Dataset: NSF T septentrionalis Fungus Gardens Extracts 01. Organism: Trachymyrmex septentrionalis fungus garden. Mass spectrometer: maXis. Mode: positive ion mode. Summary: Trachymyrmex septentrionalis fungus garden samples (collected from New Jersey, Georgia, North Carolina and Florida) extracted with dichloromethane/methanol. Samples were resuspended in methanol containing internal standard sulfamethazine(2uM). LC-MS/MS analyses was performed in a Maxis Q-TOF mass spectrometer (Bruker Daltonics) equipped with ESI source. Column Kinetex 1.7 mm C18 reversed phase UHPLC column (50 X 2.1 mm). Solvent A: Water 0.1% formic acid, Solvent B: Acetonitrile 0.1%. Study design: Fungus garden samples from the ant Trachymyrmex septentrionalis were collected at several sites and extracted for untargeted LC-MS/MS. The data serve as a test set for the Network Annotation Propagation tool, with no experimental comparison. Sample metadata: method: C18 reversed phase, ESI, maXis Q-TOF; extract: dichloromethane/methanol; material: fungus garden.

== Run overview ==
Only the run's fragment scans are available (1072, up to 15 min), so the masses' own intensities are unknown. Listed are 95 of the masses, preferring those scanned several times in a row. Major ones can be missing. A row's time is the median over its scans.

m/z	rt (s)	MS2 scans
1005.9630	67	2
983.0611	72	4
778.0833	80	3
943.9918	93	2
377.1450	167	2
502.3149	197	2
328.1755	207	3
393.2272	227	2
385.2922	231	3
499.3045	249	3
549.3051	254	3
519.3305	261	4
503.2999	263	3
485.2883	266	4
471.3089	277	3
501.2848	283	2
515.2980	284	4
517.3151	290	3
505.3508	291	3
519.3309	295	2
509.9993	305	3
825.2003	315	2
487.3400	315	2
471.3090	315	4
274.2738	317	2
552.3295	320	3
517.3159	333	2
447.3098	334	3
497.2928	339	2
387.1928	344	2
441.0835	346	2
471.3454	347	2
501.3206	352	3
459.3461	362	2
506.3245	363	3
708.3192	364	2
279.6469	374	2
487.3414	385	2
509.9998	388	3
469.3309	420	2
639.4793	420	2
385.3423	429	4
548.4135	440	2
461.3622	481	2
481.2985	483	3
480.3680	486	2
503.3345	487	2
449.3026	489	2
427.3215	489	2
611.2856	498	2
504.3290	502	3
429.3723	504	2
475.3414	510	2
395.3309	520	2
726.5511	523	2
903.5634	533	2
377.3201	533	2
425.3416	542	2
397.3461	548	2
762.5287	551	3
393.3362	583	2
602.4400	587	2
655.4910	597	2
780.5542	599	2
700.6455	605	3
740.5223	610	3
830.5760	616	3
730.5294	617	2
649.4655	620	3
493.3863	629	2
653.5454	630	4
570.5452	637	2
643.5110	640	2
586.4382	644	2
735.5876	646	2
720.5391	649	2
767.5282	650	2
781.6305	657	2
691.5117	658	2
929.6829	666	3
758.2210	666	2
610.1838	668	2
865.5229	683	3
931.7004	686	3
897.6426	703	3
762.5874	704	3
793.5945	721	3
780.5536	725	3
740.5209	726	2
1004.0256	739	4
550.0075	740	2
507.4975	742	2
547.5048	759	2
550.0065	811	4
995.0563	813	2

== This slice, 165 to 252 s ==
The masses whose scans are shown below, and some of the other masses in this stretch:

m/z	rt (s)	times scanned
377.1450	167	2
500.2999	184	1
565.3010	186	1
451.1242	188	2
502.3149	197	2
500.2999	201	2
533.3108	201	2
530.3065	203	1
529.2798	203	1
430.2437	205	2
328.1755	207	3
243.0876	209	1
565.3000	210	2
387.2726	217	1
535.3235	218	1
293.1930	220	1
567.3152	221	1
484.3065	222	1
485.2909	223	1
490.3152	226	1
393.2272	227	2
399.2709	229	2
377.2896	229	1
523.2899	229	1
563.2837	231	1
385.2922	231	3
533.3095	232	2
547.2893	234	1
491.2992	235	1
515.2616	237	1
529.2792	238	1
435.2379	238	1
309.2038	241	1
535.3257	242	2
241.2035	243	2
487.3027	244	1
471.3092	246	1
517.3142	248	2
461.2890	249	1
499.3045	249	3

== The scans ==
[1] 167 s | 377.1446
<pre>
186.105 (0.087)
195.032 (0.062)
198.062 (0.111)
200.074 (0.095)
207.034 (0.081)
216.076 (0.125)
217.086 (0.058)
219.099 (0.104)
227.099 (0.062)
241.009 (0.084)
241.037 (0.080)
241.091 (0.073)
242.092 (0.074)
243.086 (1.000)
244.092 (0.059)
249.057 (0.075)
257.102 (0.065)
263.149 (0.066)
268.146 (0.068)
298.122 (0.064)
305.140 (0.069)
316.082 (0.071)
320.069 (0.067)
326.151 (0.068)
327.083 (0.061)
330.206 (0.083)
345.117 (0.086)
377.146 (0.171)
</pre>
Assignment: Assigned product ions: 345.117 C16H17N4O5+, 216.076 C11H10N3O2+. [M+H]+ of C17H20N4O6; best candidate, uncertain: Riboflavin, Cc1cc2nc3c(=O)[nH]c(=O)nc-3n(CC(O)C(O)C(O)CO)c2cc1C. Confidence 0.62.
Chance of each structure for C17H20N4O6 [M+H]+:
- Riboflavin, Cc1cc2nc3c(=O)[nH]c(=O)nc-3n(CC(O)C(O)C(O)CO)c2cc1C: 0.62
- Cc1ccc2c(nc3c(=O)[nH]c(=O)nc-3n2CC(O)C(O)C(O)CO)c1C: 0.06
- none of these: 0.32

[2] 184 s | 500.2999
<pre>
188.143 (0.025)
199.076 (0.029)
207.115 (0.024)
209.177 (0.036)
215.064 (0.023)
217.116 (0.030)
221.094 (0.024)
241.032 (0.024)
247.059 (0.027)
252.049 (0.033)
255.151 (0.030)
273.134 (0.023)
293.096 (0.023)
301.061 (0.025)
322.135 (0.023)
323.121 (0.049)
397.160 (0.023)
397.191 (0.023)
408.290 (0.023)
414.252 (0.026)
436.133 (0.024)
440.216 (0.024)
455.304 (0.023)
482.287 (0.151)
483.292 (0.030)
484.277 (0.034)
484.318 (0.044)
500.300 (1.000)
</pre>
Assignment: Fragment formulas: 408.290 C27H38NO2+, 273.134 C13H21O6+, 252.049 C11H10NO6+, 247.059 C13H11O5+, 199.076 C13H11O2+, 188.143 C13H18N+. Tentative composition C29H42NO6+.

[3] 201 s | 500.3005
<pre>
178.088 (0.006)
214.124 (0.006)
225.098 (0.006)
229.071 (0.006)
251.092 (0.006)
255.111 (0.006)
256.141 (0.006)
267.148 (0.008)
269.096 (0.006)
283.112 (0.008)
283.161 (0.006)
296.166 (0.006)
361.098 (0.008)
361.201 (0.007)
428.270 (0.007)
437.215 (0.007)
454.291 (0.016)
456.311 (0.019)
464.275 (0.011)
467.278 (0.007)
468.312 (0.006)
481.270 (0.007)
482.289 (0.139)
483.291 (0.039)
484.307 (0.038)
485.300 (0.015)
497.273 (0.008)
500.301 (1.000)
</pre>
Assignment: Losses from the precursor: H2O to 482.289, CO2 to 456.311. Peaks explained: 482.289 C29H40NO5+, 456.311 C28H42NO4+. Tentative composition C29H42NO6+. Confidence 0.79.

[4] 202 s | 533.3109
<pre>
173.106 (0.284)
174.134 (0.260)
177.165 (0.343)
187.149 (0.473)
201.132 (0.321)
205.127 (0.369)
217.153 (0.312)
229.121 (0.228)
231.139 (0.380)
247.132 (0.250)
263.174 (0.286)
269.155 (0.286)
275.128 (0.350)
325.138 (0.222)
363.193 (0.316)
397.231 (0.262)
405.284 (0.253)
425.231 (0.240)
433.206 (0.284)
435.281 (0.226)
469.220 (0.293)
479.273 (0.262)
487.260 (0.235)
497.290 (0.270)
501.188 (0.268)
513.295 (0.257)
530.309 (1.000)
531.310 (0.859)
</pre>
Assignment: Losses from the precursor: 2 H2O to 497.290. Formula: undetermined. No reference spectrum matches.

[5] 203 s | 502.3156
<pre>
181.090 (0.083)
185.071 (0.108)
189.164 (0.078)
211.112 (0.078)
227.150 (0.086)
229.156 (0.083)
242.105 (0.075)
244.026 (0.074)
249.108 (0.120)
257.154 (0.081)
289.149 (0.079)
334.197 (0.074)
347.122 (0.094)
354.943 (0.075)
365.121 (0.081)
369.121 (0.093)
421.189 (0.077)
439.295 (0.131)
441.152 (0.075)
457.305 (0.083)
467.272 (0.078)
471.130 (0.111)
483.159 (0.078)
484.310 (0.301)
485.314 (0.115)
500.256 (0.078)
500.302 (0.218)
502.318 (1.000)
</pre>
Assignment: Tentative composition C29H44NO6+. This scan alone may not settle the call.

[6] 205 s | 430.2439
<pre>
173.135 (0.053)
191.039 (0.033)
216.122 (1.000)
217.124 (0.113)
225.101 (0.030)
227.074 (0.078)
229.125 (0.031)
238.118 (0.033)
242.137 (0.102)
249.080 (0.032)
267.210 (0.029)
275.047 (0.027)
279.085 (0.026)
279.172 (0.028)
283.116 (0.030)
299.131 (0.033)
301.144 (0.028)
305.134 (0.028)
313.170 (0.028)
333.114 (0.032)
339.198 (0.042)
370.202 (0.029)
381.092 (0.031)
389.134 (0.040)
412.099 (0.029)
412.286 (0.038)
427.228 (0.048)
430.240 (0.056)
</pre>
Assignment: [M+H]+ of C21H35NO8; best candidate, uncertain: COC(=O)CCC(=O)OCCN1C(C)(C)CC(OC(=O)CCC(=O)OC)CC1(C)C. Confidence 0.61. Class: Carboxylic acids and derivatives. This scan alone may not settle the call.
Chance of each structure for C21H35NO8 [M+H]+:
- COC(=O)CCC(=O)OCCN1C(C)(C)CC(OC(=O)CCC(=O)OC)CC1(C)C: 0.61
- none of these: 0.39

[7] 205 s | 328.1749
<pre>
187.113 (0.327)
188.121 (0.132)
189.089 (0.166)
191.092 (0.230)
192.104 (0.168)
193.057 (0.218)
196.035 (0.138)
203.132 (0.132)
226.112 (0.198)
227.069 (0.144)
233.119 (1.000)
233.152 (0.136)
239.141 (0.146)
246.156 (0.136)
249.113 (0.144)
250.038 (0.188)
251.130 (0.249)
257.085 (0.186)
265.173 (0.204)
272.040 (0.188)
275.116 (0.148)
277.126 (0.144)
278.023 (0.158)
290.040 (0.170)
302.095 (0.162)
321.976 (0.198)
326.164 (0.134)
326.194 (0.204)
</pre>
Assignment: Ion formula C16H26NO6+; adduct and structure open. This scan alone may not settle the call.

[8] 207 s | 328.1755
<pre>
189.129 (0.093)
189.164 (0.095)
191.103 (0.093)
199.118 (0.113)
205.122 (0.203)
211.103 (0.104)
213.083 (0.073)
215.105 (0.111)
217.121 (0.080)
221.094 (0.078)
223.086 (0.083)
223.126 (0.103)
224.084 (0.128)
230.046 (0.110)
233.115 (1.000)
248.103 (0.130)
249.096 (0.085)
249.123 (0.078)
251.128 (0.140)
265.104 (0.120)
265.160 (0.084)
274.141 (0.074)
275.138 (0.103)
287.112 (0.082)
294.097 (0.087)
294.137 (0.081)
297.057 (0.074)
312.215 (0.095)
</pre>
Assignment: Peaks explained: 251.128 C14H19O4+, 205.122 C13H17O2+. Tentative composition C16H26NO6+.

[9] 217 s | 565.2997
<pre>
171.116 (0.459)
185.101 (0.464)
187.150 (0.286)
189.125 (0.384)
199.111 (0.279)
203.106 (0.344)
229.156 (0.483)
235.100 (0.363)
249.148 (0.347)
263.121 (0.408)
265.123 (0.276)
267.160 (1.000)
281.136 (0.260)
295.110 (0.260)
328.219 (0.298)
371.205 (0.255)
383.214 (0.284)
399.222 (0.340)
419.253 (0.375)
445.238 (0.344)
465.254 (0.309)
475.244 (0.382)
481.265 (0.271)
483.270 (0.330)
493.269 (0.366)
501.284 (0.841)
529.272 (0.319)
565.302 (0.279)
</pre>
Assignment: Losses from the precursor: CH2O2 + H2O to 501.284. Formula: undetermined. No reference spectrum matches.

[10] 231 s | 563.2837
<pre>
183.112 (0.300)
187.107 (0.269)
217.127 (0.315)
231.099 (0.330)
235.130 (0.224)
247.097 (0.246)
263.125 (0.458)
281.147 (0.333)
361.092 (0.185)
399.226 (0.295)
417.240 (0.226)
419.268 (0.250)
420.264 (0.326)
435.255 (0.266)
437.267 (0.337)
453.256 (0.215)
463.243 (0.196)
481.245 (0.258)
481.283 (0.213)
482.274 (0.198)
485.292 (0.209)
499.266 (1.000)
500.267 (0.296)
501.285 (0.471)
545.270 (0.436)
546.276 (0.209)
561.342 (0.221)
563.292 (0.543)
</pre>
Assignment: Ranked ion formulas (unconfirmed): C29H38F3N4O4+, score 0.29; C32H37F2N4O3+, score 0.14. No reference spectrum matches.

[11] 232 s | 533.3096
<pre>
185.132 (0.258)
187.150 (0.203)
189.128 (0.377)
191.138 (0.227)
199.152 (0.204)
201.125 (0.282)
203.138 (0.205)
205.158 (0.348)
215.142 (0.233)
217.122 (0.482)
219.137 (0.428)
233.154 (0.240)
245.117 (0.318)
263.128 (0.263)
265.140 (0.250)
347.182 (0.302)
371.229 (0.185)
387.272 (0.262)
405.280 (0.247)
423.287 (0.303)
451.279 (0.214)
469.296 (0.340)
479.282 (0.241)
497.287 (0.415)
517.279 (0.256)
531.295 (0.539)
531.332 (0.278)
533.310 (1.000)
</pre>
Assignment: Losses from the precursor: 2 H2O to 497.287, CH2O2 + H2O to 469.296. Fragments: 497.287 C30H41O6+, 219.137 C14H19O2+, 217.122 C14H17O2+. Tentative composition C30H45O8+.

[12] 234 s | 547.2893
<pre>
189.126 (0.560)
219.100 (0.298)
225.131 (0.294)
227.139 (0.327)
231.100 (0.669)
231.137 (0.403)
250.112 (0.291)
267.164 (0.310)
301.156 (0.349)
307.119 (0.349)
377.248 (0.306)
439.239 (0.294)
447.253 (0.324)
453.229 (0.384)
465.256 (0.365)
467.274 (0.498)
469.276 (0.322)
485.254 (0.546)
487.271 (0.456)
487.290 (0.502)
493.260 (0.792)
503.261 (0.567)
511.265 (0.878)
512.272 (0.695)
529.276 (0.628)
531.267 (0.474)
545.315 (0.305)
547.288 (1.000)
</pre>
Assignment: Losses from the precursor: 3 H2O to 493.260. Fragments: 493.260 C30H37O6+, 231.100 C14H15O3+, 189.126 C13H17O+. Tentative composition C30H43O9+.

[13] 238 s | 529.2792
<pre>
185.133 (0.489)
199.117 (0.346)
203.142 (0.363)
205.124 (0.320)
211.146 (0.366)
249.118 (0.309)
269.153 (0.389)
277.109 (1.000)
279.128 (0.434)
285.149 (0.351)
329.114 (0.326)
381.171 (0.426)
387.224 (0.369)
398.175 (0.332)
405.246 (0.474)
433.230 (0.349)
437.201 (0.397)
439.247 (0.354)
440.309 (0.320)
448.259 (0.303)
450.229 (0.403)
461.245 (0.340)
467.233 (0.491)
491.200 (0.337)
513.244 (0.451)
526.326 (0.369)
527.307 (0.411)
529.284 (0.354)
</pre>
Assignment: Tentative composition C30H41O8+. This ion alone may not settle the call.

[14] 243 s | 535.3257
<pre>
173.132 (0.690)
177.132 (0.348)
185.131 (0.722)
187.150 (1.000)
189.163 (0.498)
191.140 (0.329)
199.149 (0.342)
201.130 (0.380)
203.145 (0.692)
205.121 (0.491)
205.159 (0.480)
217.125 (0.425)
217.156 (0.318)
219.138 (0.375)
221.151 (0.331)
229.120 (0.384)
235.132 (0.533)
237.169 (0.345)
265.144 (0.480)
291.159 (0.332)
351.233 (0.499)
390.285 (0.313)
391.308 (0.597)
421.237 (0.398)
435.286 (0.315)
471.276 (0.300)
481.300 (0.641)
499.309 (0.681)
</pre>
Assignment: Tentative composition C30H47O8+. This ion alone may not settle the call.

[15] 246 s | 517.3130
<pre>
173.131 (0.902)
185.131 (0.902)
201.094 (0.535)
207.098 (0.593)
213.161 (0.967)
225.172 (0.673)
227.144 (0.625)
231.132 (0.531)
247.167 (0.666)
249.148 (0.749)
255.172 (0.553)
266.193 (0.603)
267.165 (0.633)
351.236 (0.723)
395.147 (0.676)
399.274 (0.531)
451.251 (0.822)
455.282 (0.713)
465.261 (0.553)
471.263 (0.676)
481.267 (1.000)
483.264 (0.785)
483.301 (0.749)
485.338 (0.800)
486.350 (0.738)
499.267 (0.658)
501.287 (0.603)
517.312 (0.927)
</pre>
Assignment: Tentative composition C30H45O7+. This scan alone may not settle the call.

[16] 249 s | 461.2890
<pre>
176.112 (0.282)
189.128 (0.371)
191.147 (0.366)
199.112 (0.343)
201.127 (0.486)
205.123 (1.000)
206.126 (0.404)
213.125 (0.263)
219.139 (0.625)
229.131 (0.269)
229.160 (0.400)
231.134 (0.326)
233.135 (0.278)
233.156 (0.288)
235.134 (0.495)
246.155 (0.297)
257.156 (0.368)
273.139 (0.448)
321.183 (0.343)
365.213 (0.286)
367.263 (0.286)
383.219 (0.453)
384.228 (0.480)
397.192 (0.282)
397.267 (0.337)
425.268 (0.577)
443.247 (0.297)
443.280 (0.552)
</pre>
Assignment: Losses from the precursor: H2O to 443.280, 2 H2O to 425.268. Assigned ions: 443.280 C27H39O5+, 425.268 C27H37O4+, 219.139 C14H19O2+, 205.123 C13H17O2+. Ion formula C27H41O6+; adduct and structure open.

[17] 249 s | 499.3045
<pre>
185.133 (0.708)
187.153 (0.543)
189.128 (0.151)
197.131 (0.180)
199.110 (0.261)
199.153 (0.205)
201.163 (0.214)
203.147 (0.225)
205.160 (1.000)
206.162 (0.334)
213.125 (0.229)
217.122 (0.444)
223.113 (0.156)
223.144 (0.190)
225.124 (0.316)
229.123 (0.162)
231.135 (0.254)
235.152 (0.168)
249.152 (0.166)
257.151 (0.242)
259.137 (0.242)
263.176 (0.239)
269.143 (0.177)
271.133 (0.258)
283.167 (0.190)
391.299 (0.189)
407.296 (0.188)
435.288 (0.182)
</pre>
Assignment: Losses from the precursor: CH2O2 + H2O to 435.288. Tentative composition C30H43O6+. This ion alone may not settle the call.

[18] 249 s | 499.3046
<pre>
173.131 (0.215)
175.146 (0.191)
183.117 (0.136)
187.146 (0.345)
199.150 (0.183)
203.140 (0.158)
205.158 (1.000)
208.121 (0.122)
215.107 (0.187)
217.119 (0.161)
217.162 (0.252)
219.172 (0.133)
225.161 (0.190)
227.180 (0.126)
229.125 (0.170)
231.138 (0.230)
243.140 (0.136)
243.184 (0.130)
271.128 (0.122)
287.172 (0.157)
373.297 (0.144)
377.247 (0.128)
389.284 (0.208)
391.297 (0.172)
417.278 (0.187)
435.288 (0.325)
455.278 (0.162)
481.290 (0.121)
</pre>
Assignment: Losses from the precursor: CH2O2 + H2O to 435.288. Peaks explained: 435.288 C29H39O3+, 231.138 C15H19O2+, 205.158 C14H21O+. Ion formula C30H43O6+; adduct and structure open.

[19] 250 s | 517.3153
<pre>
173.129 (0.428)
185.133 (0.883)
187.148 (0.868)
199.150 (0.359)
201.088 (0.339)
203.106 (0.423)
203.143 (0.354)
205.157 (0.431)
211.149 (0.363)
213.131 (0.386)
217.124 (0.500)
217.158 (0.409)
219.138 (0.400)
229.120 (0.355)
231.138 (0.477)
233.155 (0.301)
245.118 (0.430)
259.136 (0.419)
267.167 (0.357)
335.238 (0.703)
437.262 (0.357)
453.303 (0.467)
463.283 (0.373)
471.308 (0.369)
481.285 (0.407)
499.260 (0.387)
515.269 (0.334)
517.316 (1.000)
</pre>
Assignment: Losses from the precursor: 3 H2O to 463.283. Peaks explained: 187.148 C14H19+, 185.133 C14H17+. Ion formula C30H45O7+; adduct and structure open.

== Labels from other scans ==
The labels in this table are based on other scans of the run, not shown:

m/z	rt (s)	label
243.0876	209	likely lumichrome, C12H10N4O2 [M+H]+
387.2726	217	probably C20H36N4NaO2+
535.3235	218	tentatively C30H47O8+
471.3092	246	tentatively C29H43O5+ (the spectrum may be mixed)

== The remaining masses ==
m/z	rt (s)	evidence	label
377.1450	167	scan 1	tentatively Riboflavin, C17H20N4O6 [M+H]+
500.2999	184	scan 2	tentatively C29H42NO6+
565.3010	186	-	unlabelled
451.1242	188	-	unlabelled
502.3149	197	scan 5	tentatively C29H44NO6+
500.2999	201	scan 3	tentatively C29H42NO6+
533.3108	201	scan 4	unlabelled
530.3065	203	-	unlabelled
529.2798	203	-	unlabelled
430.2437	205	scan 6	tentatively COC(=O)CCC(=O)OCCN1C(C)(C)CC(OC(=O)CCC(=O)OC)CC1(C)C, C21H35NO8 [M+H]+, usually a lab contaminant
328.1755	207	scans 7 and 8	probably C16H26NO6+
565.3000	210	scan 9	unlabelled
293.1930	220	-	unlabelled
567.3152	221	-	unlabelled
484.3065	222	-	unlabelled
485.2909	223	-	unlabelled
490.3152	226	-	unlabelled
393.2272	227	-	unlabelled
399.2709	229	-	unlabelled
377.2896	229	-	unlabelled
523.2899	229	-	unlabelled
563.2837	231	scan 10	unlabelled
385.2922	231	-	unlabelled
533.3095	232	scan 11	tentatively C30H45O8+
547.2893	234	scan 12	tentatively C30H43O9+
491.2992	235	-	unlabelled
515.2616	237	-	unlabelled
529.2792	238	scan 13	tentatively C30H41O8+
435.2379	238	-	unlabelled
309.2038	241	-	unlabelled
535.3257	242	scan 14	tentatively C30H47O8+
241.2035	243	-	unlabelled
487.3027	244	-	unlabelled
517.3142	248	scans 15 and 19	tentatively C30H45O7+
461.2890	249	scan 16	probably C27H41O6+
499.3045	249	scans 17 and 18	tentatively C30H43O6+